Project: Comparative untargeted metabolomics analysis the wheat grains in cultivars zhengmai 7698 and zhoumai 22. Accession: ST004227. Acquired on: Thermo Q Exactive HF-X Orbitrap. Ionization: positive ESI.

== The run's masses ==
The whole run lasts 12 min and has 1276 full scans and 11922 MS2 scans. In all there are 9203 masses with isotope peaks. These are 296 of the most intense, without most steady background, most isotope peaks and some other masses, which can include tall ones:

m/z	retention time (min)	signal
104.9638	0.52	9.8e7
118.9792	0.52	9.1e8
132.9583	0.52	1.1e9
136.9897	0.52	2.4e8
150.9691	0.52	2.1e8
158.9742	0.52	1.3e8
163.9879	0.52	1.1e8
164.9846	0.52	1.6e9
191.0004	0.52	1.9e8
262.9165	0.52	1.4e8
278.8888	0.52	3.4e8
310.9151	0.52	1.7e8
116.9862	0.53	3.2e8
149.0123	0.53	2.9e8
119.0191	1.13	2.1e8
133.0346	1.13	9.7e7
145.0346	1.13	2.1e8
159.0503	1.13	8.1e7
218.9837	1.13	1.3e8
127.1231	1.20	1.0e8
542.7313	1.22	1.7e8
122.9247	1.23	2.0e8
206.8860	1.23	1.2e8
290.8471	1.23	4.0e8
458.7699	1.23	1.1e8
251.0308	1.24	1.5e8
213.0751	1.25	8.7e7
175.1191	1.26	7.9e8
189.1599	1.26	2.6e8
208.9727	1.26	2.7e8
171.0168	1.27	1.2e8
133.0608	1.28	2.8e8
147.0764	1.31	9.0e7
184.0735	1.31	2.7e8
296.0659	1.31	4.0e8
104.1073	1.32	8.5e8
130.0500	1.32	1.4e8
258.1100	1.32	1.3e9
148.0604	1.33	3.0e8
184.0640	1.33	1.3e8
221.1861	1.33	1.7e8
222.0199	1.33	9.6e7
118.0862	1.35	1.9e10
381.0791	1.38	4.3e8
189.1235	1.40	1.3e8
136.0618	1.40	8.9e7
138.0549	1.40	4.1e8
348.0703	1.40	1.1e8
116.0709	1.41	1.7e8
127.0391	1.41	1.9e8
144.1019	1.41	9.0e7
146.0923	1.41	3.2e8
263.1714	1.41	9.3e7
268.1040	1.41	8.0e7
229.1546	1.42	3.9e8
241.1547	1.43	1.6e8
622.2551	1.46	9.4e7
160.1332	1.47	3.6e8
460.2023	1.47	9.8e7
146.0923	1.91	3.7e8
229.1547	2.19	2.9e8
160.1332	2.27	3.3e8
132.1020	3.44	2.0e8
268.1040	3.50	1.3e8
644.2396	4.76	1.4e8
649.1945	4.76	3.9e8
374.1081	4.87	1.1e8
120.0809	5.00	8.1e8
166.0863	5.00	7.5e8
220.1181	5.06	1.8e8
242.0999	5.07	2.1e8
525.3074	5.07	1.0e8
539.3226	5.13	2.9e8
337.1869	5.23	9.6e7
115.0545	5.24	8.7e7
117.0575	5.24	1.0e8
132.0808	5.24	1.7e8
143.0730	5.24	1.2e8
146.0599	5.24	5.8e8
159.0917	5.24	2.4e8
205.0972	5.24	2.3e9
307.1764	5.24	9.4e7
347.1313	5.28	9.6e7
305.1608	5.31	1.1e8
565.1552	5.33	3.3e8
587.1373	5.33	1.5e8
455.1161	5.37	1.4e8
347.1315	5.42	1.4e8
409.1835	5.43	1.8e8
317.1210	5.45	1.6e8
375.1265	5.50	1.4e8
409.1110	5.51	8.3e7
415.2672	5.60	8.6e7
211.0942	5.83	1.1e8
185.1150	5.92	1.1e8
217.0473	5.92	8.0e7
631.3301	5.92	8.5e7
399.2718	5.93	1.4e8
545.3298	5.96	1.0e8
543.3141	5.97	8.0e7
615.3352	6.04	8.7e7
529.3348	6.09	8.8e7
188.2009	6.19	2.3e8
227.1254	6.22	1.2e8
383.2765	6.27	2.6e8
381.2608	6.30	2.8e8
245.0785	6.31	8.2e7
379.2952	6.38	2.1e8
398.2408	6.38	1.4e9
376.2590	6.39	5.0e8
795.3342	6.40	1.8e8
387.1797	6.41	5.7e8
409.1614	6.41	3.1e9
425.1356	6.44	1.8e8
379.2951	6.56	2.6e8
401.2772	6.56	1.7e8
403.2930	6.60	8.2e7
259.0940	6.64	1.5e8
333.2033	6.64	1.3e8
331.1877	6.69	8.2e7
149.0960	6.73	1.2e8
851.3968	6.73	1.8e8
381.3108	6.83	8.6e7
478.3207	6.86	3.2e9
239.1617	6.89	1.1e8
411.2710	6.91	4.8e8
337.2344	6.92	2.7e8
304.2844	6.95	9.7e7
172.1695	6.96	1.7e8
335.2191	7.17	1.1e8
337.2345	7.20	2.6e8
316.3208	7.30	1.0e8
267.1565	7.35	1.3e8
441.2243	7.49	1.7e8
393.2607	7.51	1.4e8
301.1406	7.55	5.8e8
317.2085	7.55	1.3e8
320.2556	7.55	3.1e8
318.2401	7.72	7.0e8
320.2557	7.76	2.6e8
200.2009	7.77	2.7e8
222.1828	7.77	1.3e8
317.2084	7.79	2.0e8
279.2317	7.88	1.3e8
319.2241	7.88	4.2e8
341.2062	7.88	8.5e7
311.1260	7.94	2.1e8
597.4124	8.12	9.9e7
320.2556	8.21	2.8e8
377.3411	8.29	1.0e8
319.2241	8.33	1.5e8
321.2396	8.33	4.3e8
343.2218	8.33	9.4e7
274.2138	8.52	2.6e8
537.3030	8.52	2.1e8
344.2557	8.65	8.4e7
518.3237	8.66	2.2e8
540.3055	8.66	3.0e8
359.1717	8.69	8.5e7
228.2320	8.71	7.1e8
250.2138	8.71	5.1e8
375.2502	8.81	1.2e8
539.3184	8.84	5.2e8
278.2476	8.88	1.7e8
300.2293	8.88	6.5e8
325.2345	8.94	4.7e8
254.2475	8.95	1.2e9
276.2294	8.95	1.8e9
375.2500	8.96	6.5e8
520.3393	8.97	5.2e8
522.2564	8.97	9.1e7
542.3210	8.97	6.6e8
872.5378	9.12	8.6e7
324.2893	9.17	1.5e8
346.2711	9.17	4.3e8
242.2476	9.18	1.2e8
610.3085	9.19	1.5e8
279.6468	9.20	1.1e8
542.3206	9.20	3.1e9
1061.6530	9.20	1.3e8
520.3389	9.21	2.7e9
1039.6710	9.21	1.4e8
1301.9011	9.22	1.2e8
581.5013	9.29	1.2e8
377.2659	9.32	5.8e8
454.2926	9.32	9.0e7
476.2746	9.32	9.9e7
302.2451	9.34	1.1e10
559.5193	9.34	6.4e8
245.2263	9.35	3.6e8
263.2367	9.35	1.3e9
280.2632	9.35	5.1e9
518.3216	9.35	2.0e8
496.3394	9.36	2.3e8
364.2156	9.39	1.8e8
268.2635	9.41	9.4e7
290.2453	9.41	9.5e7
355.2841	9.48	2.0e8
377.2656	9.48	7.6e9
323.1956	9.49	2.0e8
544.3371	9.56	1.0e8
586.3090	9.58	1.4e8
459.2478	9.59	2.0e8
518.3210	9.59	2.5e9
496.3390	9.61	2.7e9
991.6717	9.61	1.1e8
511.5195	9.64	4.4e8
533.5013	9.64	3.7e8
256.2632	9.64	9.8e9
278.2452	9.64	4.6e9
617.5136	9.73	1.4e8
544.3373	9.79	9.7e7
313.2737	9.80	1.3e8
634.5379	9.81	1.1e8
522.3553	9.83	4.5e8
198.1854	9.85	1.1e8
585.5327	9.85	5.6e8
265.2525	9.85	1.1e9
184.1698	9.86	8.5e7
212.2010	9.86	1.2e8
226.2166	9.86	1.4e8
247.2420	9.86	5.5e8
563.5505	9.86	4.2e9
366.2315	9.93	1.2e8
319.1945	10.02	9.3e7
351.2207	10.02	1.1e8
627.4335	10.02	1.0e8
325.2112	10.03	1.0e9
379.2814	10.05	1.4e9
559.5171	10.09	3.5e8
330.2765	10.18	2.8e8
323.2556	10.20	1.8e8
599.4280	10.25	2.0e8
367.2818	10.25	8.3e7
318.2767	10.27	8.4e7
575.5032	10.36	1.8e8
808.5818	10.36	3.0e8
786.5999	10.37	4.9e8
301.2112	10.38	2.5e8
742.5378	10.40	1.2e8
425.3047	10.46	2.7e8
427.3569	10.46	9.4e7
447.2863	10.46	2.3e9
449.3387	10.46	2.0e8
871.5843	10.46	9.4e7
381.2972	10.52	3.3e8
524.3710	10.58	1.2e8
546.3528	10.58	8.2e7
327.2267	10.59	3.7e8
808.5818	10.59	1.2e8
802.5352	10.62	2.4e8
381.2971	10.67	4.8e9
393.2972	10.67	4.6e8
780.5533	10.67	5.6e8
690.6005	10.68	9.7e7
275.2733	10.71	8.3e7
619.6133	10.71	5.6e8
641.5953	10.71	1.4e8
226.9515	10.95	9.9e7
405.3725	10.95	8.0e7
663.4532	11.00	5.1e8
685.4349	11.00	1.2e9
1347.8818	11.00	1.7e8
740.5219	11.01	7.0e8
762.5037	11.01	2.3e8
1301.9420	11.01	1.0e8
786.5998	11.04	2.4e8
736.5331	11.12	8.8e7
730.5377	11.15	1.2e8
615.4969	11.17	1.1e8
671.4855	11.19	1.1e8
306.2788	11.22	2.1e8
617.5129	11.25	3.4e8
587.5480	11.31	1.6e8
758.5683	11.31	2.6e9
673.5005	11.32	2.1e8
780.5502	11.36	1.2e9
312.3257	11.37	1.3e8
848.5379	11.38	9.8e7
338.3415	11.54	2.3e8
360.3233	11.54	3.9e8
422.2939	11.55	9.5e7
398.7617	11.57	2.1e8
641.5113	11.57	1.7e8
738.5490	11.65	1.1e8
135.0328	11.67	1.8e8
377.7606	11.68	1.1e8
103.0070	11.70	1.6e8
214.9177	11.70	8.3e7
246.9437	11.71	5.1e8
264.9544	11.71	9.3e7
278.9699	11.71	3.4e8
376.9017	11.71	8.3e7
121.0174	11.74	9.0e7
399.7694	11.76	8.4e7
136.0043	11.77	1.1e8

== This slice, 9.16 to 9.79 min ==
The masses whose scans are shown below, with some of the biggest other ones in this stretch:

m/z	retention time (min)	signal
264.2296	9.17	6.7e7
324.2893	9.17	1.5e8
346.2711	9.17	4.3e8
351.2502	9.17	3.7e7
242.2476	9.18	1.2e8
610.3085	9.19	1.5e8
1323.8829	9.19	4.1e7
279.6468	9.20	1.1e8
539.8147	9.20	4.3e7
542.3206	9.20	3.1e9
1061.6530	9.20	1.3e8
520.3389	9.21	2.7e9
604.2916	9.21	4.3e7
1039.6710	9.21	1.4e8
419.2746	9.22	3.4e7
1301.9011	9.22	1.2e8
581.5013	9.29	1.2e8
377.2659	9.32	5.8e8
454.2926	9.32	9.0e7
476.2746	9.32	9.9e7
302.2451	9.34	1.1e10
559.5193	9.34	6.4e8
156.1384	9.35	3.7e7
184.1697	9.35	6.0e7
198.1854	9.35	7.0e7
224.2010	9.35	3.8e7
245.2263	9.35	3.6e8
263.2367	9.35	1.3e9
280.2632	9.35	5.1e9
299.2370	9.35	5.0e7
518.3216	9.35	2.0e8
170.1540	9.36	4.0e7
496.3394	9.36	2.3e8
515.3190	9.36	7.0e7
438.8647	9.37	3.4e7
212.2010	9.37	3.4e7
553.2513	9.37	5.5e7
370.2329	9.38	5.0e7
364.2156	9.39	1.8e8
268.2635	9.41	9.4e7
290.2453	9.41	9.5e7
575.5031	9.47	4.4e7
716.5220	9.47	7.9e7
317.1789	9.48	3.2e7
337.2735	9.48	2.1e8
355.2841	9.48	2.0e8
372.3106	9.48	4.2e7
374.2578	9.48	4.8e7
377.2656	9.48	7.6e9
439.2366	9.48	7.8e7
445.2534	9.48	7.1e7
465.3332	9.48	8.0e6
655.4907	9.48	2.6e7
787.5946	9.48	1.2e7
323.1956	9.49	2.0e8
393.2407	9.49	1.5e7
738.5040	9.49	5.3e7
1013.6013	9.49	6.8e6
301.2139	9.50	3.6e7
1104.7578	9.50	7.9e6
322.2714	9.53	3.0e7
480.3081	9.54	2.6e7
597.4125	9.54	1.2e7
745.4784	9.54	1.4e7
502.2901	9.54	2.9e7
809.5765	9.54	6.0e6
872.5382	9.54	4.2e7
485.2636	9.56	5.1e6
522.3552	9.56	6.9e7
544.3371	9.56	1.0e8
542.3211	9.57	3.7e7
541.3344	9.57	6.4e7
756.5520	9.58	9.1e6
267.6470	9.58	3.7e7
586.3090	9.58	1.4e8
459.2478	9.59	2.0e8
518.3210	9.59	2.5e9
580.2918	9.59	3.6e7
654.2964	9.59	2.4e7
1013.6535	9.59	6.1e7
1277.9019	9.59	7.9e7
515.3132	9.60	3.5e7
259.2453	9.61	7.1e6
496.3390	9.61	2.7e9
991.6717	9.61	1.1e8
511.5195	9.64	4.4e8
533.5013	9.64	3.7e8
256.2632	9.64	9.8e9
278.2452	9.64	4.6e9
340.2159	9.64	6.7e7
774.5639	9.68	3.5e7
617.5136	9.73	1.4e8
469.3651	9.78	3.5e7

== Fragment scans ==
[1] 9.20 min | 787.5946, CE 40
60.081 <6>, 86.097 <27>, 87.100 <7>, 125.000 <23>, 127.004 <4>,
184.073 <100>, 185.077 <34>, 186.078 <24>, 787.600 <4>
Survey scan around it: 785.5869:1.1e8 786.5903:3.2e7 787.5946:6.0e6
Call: By mass alone: 86.097 C5H12N+, 60.081 C3H10N+.

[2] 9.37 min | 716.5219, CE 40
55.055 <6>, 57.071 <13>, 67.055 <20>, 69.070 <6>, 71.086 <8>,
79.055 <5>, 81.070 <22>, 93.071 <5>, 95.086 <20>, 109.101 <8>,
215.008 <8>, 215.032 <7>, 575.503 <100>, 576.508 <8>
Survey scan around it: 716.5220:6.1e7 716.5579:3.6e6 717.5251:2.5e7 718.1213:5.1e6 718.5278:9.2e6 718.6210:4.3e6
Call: Fragments are those of a phosphatidylethanolamine. Mass fits PE 34:2, C39H74NO8P, as [M+H]+.
Fragment ions: 575.503 C37H67O4+ | 215.032 C5H12O7P+ | 109.101 C8H13+ | 95.086 C7H11+ | 93.071 C7H9+ | 81.070 C6H9+ | 79.055 C6H7+ | 71.086 C5H11+ | 69.070 C5H9+ | 67.055 C5H7+ | 57.071 C4H9+ | 55.055 C4H7+

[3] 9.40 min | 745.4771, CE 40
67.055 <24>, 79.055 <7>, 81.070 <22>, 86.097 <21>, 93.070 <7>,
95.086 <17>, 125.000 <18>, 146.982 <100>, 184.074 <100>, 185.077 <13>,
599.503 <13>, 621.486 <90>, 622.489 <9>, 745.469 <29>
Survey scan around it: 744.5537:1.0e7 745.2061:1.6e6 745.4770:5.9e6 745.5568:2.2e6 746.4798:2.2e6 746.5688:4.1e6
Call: By mass alone: 95.086 C7H11+, 93.070 C7H9+, 86.097 C5H12N+, 81.070 C6H9+, 79.055 C6H7+, 67.055 C5H7+.

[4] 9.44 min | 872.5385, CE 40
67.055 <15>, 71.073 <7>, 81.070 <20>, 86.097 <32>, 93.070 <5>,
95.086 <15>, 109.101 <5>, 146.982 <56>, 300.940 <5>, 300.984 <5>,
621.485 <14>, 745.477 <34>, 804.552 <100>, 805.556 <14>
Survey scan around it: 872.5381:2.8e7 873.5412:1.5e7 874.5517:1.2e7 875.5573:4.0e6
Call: By mass alone: 109.101 C8H13+, 95.086 C7H11+, 86.097 C5H12N+, 81.070 C6H9+, 67.055 C5H7+. Often a marker: 86.097 (leucine or isoleucine immonium); isomers are possible.

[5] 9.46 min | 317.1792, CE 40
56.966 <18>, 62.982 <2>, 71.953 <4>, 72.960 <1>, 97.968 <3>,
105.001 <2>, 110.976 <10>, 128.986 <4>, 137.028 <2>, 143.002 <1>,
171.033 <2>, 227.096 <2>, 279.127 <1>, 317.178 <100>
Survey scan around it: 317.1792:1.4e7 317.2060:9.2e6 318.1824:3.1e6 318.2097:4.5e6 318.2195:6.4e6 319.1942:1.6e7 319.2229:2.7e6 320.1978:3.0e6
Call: Reads as calcium adduct ion (CaC18H29O2+). Estimated probability 0.93.

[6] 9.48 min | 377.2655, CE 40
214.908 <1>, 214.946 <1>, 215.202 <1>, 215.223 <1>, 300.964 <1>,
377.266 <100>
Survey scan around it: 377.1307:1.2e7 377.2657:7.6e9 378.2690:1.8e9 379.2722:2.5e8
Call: The ion is C21H38NaO4+. Another ion of the same compound would help confirm this.

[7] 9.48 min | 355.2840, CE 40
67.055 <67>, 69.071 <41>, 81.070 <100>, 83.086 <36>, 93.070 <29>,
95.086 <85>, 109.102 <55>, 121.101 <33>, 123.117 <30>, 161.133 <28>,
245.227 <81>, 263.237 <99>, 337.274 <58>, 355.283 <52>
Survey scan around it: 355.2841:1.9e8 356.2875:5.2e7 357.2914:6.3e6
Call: Appears at about the same time as scan 6, and together they fit one molecule, C21H38O4, as [M+Na]+ there and [M+H]+ here. C21H38O4, [M+H]+: MG 18:2 or an isomer (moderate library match). Compound class: monoacylglycerol.
Fragment ions: 355.283 C21H39O4+ precursor | 337.274 C21H37O3+ | 263.237 C18H31O+ | 245.227 C18H29+ | 161.133 C12H17+ | 123.117 C9H15+ | 121.101 C9H13+ | 109.102 C8H13+ | 95.086 C7H11+ | 93.070 C7H9+ | 83.086 C6H11+ | 81.070 C6H9+

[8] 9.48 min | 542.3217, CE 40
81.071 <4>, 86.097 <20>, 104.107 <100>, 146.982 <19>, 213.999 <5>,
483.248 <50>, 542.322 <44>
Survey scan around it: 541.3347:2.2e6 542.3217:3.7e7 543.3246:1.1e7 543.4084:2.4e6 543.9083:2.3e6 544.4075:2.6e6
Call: C26H50NNaO7P+; most likely C26H50NO7P as [M+Na]+. No structure assigned. Estimated probability 0.97. Class: Glycerophospholipids.
Fragment ions: 542.322 C26H50NNaO7P+ precursor | 483.248 C23H41NaO7P+ | 146.982 C2H5NaO4P+ | 104.107 C5H14NO+ | 86.097 C5H12N+ | 81.071 C6H9+

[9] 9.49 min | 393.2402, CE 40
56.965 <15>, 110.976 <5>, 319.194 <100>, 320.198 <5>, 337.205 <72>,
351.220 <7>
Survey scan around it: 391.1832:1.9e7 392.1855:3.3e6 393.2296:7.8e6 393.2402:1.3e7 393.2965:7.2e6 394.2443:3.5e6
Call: Comes out with scan 7, and together they fit one molecule, C21H38O4, as [M+H]+ there and [M+K]+ here. So this ion is probably C21H38KO4+.

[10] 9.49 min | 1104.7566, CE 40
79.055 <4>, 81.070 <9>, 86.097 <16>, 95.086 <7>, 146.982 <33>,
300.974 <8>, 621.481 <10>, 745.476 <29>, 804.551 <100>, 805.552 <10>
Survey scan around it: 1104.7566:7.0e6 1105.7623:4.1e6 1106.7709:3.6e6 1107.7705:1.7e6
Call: By mass alone: 95.086 C7H11+, 86.097 C5H12N+, 81.070 C6H9+. Often a marker: 86.097 (leucine or isoleucine immonium); isomers are possible.

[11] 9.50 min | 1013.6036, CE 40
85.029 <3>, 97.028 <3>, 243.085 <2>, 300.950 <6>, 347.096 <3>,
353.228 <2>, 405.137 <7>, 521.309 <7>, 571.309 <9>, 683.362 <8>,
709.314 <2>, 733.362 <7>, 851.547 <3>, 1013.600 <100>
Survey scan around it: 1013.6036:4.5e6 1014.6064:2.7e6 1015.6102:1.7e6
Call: By mass alone: 97.028 C5H5O2+, 85.029 C4H5O2+.

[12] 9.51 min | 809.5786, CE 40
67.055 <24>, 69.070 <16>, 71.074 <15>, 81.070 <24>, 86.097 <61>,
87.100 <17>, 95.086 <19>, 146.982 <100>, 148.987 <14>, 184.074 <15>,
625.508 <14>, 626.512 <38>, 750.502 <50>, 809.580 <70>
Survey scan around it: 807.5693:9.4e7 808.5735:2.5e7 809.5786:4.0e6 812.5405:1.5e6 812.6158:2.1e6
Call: By mass alone: 95.086 C7H11+, 86.097 C5H12N+, 81.070 C6H9+, 69.070 C5H9+, 67.055 C5H7+.

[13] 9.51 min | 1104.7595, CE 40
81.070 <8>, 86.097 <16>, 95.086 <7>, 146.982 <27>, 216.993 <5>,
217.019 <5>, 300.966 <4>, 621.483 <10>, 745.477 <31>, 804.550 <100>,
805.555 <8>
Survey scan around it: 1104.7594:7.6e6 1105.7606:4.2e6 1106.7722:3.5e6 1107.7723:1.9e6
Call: By mass alone: 95.086 C7H11+, 86.097 C5H12N+, 81.070 C6H9+. Often a marker: 86.097 (leucine or isoleucine immonium); isomers are possible.

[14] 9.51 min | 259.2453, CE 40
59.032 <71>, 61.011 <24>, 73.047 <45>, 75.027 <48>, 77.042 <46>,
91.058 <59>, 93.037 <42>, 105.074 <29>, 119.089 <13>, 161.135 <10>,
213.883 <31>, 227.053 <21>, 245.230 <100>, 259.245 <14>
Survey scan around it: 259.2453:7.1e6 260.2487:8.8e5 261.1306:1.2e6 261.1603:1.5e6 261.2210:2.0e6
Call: Unassigned.

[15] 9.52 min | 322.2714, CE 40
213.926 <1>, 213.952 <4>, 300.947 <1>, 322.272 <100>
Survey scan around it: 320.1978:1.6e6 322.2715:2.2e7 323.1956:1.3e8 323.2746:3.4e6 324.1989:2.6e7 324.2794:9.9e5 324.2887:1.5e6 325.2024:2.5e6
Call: The ion is C18H37NNaO2+. Another ion of the same compound would help confirm this.

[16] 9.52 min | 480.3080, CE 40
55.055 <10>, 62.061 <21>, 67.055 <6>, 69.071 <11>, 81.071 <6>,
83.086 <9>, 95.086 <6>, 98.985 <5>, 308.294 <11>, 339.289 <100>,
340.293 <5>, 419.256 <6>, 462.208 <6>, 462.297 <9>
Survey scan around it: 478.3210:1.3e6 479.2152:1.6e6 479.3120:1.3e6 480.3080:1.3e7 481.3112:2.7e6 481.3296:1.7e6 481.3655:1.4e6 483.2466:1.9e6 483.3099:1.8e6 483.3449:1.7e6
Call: Fragments are those of a lysophosphatidylethanolamine. Mass fits LPE 18:1, C23H46NO7P, as [M+H]+.
Fragment ions: 419.256 C21H40O6P+ | 339.289 C21H39O3+ | 308.294 C20H38NO+ | 98.985 H4O4P+ | 95.086 C7H11+ | 83.086 C6H11+ | 81.071 C6H9+ | 69.071 C5H9+ | 67.055 C5H7+ | 62.061 C2H8NO+ | 55.055 C4H7+

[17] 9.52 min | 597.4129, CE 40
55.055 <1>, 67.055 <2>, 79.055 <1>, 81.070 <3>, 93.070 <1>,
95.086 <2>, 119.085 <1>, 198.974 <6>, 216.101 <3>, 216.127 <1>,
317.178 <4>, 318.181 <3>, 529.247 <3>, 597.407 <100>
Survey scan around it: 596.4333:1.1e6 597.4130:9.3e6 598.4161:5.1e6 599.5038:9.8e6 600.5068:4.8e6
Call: By mass alone: 95.086 C7H11+, 93.070 C7H9+, 81.070 C6H9+, 79.055 C6H7+, 67.055 C5H7+, 55.055 C4H7+.

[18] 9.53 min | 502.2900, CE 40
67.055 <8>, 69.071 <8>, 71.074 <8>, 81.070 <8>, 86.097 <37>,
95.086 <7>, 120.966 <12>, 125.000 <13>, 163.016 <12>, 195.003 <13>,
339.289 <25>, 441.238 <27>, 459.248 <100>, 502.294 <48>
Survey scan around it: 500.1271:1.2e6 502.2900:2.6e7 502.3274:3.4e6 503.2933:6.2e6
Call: Comes out with scan 16, and the two masses fit one molecule, C23H46NO7P, as [M+H]+ there and [M+Na]+ here. So this ion is probably C23H46NNaO7P+.
Fragment ions: 502.294 C23H46NNaO7P+ precursor | 459.248 C21H41NaO7P+ | 441.238 C21H39NaO6P+ | 195.003 C3H9NaO6P+ | 95.086 C7H11+ | 86.097 C5H12N+ | 81.070 C6H9+ | 69.071 C5H9+ | 67.055 C5H7+

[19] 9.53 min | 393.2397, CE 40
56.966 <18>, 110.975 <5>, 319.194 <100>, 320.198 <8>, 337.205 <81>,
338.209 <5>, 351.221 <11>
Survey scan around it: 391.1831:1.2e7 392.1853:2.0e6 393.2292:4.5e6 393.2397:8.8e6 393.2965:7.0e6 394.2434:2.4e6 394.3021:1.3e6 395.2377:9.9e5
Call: Elutes with scan 7, and the two masses fit one molecule, C21H38O4, as [M+H]+ there and [M+K]+ here. The ion is then C21H38KO4+.

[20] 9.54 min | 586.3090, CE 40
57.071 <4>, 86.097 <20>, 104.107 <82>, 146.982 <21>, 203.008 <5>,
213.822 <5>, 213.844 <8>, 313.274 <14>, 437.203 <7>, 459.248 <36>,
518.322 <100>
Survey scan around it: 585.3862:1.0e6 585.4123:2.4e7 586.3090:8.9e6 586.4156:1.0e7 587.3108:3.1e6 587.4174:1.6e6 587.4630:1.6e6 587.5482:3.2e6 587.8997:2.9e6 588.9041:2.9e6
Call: By mass alone: 104.107 C5H14NO+, 86.097 C5H12N+. Often a marker: 104.107 (choline), 86.097 (leucine or isoleucine immonium); isomers are possible. The spectrum may be mixed.

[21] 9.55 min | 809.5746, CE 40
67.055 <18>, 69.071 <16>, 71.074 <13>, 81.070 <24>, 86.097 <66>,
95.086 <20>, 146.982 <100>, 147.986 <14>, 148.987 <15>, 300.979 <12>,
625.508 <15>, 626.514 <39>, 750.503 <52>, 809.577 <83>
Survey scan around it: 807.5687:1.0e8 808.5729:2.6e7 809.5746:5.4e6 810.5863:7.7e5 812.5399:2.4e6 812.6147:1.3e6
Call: Losses from the precursor: C3H9N to 750.503. By mass alone: 95.086 C7H11+, 86.097 C5H12N+, 81.070 C6H9+, 69.071 C5H9+, 67.055 C5H7+.

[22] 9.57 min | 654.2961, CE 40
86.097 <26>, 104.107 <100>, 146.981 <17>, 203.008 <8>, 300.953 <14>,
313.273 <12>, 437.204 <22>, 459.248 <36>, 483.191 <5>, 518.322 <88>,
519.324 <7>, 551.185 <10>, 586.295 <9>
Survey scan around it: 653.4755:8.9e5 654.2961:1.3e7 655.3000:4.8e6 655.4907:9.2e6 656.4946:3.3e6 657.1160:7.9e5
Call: By mass alone: 104.107 C5H14NO+, 86.097 C5H12N+. Often a marker: 104.107 (choline), 86.097 (leucine or isoleucine immonium); isomers are possible.

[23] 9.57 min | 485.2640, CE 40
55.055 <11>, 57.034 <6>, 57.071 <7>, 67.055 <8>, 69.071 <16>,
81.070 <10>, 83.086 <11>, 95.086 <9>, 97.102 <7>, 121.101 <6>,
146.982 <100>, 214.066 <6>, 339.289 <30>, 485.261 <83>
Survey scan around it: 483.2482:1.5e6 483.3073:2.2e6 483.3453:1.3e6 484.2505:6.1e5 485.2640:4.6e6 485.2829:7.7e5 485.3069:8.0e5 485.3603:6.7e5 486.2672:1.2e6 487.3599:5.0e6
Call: By mass alone: 121.101 C9H13+, 97.102 C7H13+, 95.086 C7H11+, 83.086 C6H11+, 81.070 C6H9+, 69.071 C5H9+, 67.055 C5H7+, 57.071 C4H9+, 57.034 C3H5O+, 55.055 C4H7+. Candidate ion formulas, none certain: C23H43NaO7P+ 0.26.

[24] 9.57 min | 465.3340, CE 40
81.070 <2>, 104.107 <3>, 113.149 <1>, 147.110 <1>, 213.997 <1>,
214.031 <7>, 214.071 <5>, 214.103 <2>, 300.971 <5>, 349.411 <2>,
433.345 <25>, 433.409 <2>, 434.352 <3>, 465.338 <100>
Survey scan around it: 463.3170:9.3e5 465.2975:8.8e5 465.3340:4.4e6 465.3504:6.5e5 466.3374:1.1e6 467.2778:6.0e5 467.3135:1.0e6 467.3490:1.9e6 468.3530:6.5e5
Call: The ion is C29H46NaO3+. Another ion of the same compound would help confirm this.

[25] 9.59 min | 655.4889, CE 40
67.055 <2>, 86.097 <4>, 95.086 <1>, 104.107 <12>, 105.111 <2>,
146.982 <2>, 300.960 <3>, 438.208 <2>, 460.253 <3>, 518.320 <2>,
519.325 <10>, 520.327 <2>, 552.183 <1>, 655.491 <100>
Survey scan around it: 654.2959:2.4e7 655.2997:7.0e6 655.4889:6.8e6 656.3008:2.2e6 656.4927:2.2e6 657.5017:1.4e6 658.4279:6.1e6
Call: By mass alone: 104.107 C5H14NO+, 95.086 C7H11+, 86.097 C5H12N+, 67.055 C5H7+. Often a marker: 104.107 (choline), 86.097 (leucine or isoleucine immonium); isomers are possible. The spectrum may be mixed.

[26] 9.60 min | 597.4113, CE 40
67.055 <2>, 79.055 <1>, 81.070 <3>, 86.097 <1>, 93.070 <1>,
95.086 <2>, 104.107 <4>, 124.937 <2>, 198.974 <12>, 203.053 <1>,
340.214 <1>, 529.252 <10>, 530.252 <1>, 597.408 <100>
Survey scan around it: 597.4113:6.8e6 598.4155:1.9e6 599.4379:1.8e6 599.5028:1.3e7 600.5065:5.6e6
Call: By mass alone: 104.107 C5H14NO+, 95.086 C7H11+, 93.070 C7H9+, 86.097 C5H12N+, 81.070 C6H9+, 79.055 C6H7+, 67.055 C5H7+. Often a marker: 104.107 (choline); isomers are possible.

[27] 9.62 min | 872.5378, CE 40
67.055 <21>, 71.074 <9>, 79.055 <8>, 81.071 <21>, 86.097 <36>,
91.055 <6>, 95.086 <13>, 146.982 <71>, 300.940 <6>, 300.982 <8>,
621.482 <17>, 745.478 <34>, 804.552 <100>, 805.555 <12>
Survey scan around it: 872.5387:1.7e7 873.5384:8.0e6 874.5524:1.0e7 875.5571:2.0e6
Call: By mass alone: 95.086 C7H11+, 91.055 C7H7+, 86.097 C5H12N+, 81.071 C6H9+, 79.055 C6H7+, 67.055 C5H7+. Often a marker: 86.097 (leucine or isoleucine immonium); isomers are possible.

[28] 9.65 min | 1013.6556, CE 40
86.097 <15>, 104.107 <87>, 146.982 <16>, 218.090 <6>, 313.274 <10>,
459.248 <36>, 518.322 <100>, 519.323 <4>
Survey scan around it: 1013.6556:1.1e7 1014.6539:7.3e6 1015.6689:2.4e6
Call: The ion is C48H100N2NaO14P2+. Estimated probability 0.99. Class: Glycerophospholipids.
Fragment ions: 146.982 C2H5NaO4P+ | 104.107 C5H14NO+ | 86.097 C5H12N+

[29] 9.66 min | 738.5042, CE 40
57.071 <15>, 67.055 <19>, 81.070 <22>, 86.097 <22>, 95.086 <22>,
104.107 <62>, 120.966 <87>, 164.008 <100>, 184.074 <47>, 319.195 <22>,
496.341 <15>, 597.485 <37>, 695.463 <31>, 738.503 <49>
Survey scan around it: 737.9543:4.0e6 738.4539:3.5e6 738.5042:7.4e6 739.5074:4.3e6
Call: This mass peaks at the same time as that of scan 2, and together they fit one molecule, C39H74NO8P, as [M+H]+ there and [M+Na]+ here. So this ion is probably C39H74NNaO8P+.
Fragment ions: 738.503 C39H74NNaO8P+ precursor | 695.463 C37H69NaO8P+ | 597.485 C37H66NaO4+ | 496.341 C24H51NO7P+ | 319.195 C22H25NO+• | 164.008 C2H8NNaO4P+ | 104.107 C5H14NO+ | 95.086 C7H11+ | 86.097 C5H12N+ | 81.070 C6H9+ | 67.055 C5H7+ | 57.071 C4H9+

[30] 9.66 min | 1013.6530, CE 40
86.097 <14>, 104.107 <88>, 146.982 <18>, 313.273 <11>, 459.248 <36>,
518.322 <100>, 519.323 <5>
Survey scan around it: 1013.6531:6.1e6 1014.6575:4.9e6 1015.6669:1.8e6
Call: The ion is C48H100N2NaO14P2+. Estimated probability 0.99. Class: Glycerophospholipids.
Fragment ions: 313.273 C19H37O3+ | 146.982 C2H5NaO4P+ | 104.107 C5H14NO+ | 86.097 C5H12N+

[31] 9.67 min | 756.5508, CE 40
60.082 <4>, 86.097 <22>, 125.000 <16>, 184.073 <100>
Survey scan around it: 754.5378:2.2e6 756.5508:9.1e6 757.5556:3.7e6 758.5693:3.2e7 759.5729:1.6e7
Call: Level 3: PC 34:3 | C42H78NO8P | [M+H]+.
Fragment ions: 184.073 C5H15NO4P+ | 125.000 C2H6O4P+ | 86.097 C5H12N+ | 60.082 C3H10N+

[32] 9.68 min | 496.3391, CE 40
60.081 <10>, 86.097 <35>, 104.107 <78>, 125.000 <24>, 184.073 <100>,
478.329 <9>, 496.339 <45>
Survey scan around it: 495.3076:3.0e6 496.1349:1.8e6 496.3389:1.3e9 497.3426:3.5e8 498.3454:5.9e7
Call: LPC 16:0, C24H50NO7P, [M+H]+; lysophosphatidylcholine by its class-specific fragments. Branching and the place of the chain on the backbone are not determined.
Fragment ions: 496.339 C24H51NO7P+ precursor | 478.329 C24H49NO6P+ | 184.073 C5H15NO4P+ | 125.000 C2H6O4P+ | 104.107 C5H14NO+ | 86.097 C5H12N+ | 60.081 C3H10N+

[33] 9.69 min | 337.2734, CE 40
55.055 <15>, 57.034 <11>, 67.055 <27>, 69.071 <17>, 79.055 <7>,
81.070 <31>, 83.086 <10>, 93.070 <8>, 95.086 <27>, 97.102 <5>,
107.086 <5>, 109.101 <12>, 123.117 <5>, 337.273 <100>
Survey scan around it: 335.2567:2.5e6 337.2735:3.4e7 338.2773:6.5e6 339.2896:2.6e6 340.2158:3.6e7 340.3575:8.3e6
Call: This mass peaks at the same time as that of scan 7, and the two masses fit one molecule, C21H38O4, as [M+H]+ there and [M+H-H2O]+ here. The ion is then C21H37O3+.
Fragment ions: 337.273 C21H37O3+ precursor | 123.117 C9H15+ | 109.101 C8H13+ | 107.086 C8H11+ | 97.102 C7H13+ | 95.086 C7H11+ | 93.070 C7H9+ | 83.086 C6H11+ | 81.070 C6H9+ | 79.055 C6H7+ | 69.071 C5H9+ | 67.055 C5H7+ | 57.034 C3H5O+ | 55.055 C4H7+

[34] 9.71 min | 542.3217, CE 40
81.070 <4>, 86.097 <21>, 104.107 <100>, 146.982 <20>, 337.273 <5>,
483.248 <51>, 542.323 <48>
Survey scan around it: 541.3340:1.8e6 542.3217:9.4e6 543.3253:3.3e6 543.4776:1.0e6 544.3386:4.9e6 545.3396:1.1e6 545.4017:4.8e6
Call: C26H50NNaO7P+; most likely C26H50NO7P as [M+Na]+. No structure assigned. Estimated probability 0.97. Class: Glycerophospholipids.
Fragment ions: 542.323 C26H50NNaO7P+ precursor | 483.248 C23H41NaO7P+ | 146.982 C2H5NaO4P+ | 104.107 C5H14NO+ | 86.097 C5H12N+ | 81.070 C6H9+

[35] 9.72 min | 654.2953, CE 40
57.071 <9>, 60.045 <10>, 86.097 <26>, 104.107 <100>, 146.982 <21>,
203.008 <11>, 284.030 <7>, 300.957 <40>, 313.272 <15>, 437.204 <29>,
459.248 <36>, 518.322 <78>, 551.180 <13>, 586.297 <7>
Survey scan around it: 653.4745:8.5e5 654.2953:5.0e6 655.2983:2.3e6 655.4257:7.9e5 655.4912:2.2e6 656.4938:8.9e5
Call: By mass alone: 104.107 C5H14NO+, 86.097 C5H12N+, 60.045 C2H6NO+, 57.071 C4H9+. Often a marker: 104.107 (choline), 86.097 (leucine or isoleucine immonium); isomers are possible.

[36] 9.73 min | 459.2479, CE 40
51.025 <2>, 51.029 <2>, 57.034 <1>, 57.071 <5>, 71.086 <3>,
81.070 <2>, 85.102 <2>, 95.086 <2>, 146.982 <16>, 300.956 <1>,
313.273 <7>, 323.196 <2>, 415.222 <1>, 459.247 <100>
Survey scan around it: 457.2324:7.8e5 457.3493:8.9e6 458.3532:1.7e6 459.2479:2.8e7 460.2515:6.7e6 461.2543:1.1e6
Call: Best ion formula, uncertain: C21H41NaO7P+. Estimated probability 0.59. Class: Glycerophospholipids.
Fragment ions: 459.247 C21H41NaO7P+ precursor | 415.222 C19H37NaO6P+ | 313.273 C19H37O3+ | 146.982 C2H5NaO4P+ | 95.086 C7H11+ | 85.102 C6H13+ | 81.070 C6H9+ | 71.086 C5H11+ | 57.071 C4H9+ | 57.034 C3H5O+
Ranked candidates for C21H41O7P [M+Na]+: CCCCCCCCCCCCCCCC(=O)OCC(O)COP1(=O)OCCO1 (in silico) 0.12 | other 0.88

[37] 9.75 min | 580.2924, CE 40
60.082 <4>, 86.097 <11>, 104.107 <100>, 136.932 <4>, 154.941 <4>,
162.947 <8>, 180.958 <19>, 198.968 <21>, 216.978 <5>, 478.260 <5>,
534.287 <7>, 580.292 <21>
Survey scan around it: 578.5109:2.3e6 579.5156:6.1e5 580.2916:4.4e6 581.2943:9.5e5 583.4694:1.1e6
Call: By mass alone: 104.107 C5H14NO+, 86.097 C5H12N+. Often a marker: 104.107 (choline); isomers are possible.

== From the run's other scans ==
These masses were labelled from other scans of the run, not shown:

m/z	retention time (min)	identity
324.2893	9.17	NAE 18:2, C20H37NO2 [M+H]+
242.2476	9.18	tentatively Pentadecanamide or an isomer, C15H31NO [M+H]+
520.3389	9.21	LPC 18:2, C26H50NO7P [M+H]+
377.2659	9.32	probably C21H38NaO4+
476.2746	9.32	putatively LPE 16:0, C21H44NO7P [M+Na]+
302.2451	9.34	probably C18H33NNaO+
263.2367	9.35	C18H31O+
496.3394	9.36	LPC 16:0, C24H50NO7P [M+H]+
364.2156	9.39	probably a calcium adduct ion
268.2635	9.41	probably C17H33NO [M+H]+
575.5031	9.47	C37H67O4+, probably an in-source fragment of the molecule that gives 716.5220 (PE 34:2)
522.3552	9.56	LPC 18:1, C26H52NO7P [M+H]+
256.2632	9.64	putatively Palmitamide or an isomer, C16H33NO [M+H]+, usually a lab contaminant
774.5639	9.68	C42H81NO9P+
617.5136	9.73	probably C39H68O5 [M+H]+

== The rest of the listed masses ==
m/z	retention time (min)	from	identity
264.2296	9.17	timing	probably [M+Na]+ of the molecule that gives 242.2476 (tentatively Pentadecanamide or an isomer)
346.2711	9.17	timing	probably [M+Na]+ of the molecule that gives 324.2893 (NAE 18:2)
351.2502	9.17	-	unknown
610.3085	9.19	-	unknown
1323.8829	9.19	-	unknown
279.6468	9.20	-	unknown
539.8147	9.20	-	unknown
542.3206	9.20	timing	probably [M+Na]+ of the molecule that gives 520.3389 (LPC 18:2)
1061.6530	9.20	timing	probably [2M+Na]+ of the molecule that gives 520.3389 (LPC 18:2)
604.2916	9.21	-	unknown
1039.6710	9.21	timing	probably [2M+H]+ of the molecule that gives 520.3389 (LPC 18:2)
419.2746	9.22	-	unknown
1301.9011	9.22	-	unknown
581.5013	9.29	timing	probably [2M+Na]+ of the molecule that gives 302.2451 (C18H33NO)
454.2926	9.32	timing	probably [M+H]+ of the molecule that gives 476.2746 (putatively LPE 16:0)
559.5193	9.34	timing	probably [2M+H]+ of the molecule that gives 302.2451 (C18H33NO)
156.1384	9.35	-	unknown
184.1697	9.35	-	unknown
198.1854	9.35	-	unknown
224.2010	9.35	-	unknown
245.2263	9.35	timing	probably [M+H-H2O]+ of the molecule that gives 263.2367 (C18H30O)
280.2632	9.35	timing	probably [M+H]+ of the molecule that gives 302.2451 (C18H33NO)
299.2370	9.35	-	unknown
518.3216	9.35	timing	probably [M+Na]+ of the molecule that gives 496.3394 (LPC 16:0)
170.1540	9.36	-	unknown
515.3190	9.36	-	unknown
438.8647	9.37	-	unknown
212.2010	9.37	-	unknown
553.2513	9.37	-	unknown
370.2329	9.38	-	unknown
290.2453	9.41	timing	probably [M+Na]+ of the molecule that gives 268.2635 (C17H33NO)
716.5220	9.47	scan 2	PE 34:2, C39H74NO8P [M+H]+
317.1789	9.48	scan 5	probably a calcium adduct ion
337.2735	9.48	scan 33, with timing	probably [M+H-H2O]+ of the molecule that gives 355.2841 (tentatively MG 18:2 or an isomer)
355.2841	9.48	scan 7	tentatively MG 18:2 or an isomer, C21H38O4 [M+H]+
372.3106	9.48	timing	probably [M+NH4]+ of the molecule that gives 355.2841 (tentatively MG 18:2 or an isomer)
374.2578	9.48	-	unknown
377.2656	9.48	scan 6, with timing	probably [M+Na]+ of the molecule that gives 355.2841 (tentatively MG 18:2 or an isomer)
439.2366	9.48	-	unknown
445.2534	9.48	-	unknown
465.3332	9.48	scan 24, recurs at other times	probably C29H46NaO3+ (perhaps background, or a peak's tail)
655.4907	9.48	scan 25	unknown
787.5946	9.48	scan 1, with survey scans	probably an isotope peak of 784.5826
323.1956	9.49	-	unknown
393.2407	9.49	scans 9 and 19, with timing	probably [M+K]+ of the molecule that gives 355.2841 (tentatively MG 18:2 or an isomer)
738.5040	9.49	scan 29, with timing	probably [M+Na]+ of the molecule that gives 716.5220 (PE 34:2)
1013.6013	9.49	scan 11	unknown
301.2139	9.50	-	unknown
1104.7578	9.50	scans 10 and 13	unknown
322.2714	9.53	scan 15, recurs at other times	probably C18H37NNaO2+ (perhaps background, or a peak's tail)
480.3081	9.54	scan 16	LPE 18:1, C23H46NO7P [M+H]+
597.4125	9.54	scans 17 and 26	unknown
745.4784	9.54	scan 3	unknown
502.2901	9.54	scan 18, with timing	probably [M+Na]+ of the molecule that gives 480.3081 (LPE 18:1)
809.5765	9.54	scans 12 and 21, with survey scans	probably an isotope peak of 806.5644
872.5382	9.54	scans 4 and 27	unknown
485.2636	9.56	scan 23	unknown
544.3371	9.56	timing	probably [M+Na]+ of the molecule that gives 522.3552 (LPC 18:1)
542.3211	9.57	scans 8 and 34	probably C26H50NO7P [M+Na]+
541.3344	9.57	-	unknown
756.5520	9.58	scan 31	PC 34:3, C42H78NO8P [M+H]+
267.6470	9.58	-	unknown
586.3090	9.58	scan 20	unknown
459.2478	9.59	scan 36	tentatively C21H41NaO7P+
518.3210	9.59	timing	probably [M+Na]+ of the molecule that gives 496.3390 (LPC 16:0)
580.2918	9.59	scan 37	unknown
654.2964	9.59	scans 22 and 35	unknown
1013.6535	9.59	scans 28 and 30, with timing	probably [2M+Na]+ of the molecule that gives 496.3390 (LPC 16:0)
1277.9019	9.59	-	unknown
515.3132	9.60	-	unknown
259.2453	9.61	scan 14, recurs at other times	unknown (perhaps background, or a peak's tail)
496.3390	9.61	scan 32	LPC 16:0, C24H50NO7P [M+H]+
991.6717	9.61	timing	probably [2M+H]+ of the molecule that gives 496.3390 (LPC 16:0)
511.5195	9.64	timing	probably [2M+H]+ of the molecule that gives 256.2632 (putatively Palmitamide or an isomer), usually a lab contaminant
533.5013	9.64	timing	probably [2M+Na]+ of the molecule that gives 256.2632 (putatively Palmitamide or an isomer), usually a lab contaminant
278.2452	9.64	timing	probably [M+Na]+ of the molecule that gives 256.2632 (putatively Palmitamide or an isomer), usually a lab contaminant
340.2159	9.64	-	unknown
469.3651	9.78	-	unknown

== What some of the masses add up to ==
- At 9.17 min, 2 masses probably come from one molecule, NAE 18:2 (C20H37NO2): 324.2893 [M+H]+ and 346.2711 [M+Na]+.
- At 9.18 min, 2 masses probably come from one molecule, tentatively Pentadecanamide or an isomer (C15H31NO): 242.2476 [M+H]+ and 264.2296 [M+Na]+.
- At 9.21 min, 4 masses probably come from one molecule, LPC 18:2 (C26H50NO7P): 520.3389 [M+H]+, 542.3206 [M+Na]+, 1039.6710 [2M+H]+ and 1061.6530 [2M+Na]+.
- At 9.32 min, 2 masses probably come from one molecule, putatively LPE 16:0 (C21H44NO7P): 476.2746 [M+Na]+ and 454.2926 [M+H]+.
- At 9.34 min, 4 masses probably come from one molecule, C18H33NO: 302.2451 [M+Na]+, 280.2632 [M+H]+, 559.5193 [2M+H]+ and 581.5013 [2M+Na]+.
- At 9.35 min, 2 masses probably come from one molecule, C18H30O: 263.2367 [M+H]+ and 245.2263 [M+H-H2O]+.
- At 9.36 min, 2 masses probably come from one molecule, LPC 16:0 (C24H50NO7P): 496.3394 [M+H]+ and 518.3216 [M+Na]+.
- At 9.41 min, 2 masses probably come from one molecule, C17H33NO: 268.2635 [M+H]+ and 290.2453 [M+Na]+.
- At 9.47 min, 3 masses probably come from one molecule, PE 34:2 (C39H74NO8P): 716.5220 [M+H]+, 738.5040 [M+Na]+ and 575.5031 fragment.
- At 9.48 min, 5 masses probably come from one molecule, tentatively MG 18:2 or an isomer (C21H38O4): 355.2841 [M+H]+, 377.2656 [M+Na]+, 372.3106 [M+NH4]+, 393.2407 [M+K]+ and 337.2735 [M+H-H2O]+.
- At 9.54 min, 2 masses probably come from one molecule, LPE 18:1 (C23H46NO7P): 480.3081 [M+H]+ and 502.2901 [M+Na]+.
- At 9.56 min, 2 masses probably come from one molecule, LPC 18:1 (C26H52NO7P): 522.3552 [M+H]+ and 544.3371 [M+Na]+.
- At 9.61 min, 4 masses probably come from one molecule, LPC 16:0 (C24H50NO7P): 496.3390 [M+H]+, 518.3210 [M+Na]+, 991.6717 [2M+H]+ and 1013.6535 [2M+Na]+.
- At 9.64 min, 4 masses probably come from one molecule, putatively Palmitamide or an isomer (C16H33NO), usually a lab contaminant: 256.2632 [M+H]+, 278.2452 [M+Na]+, 511.5195 [2M+H]+ and 533.5013 [2M+Na]+.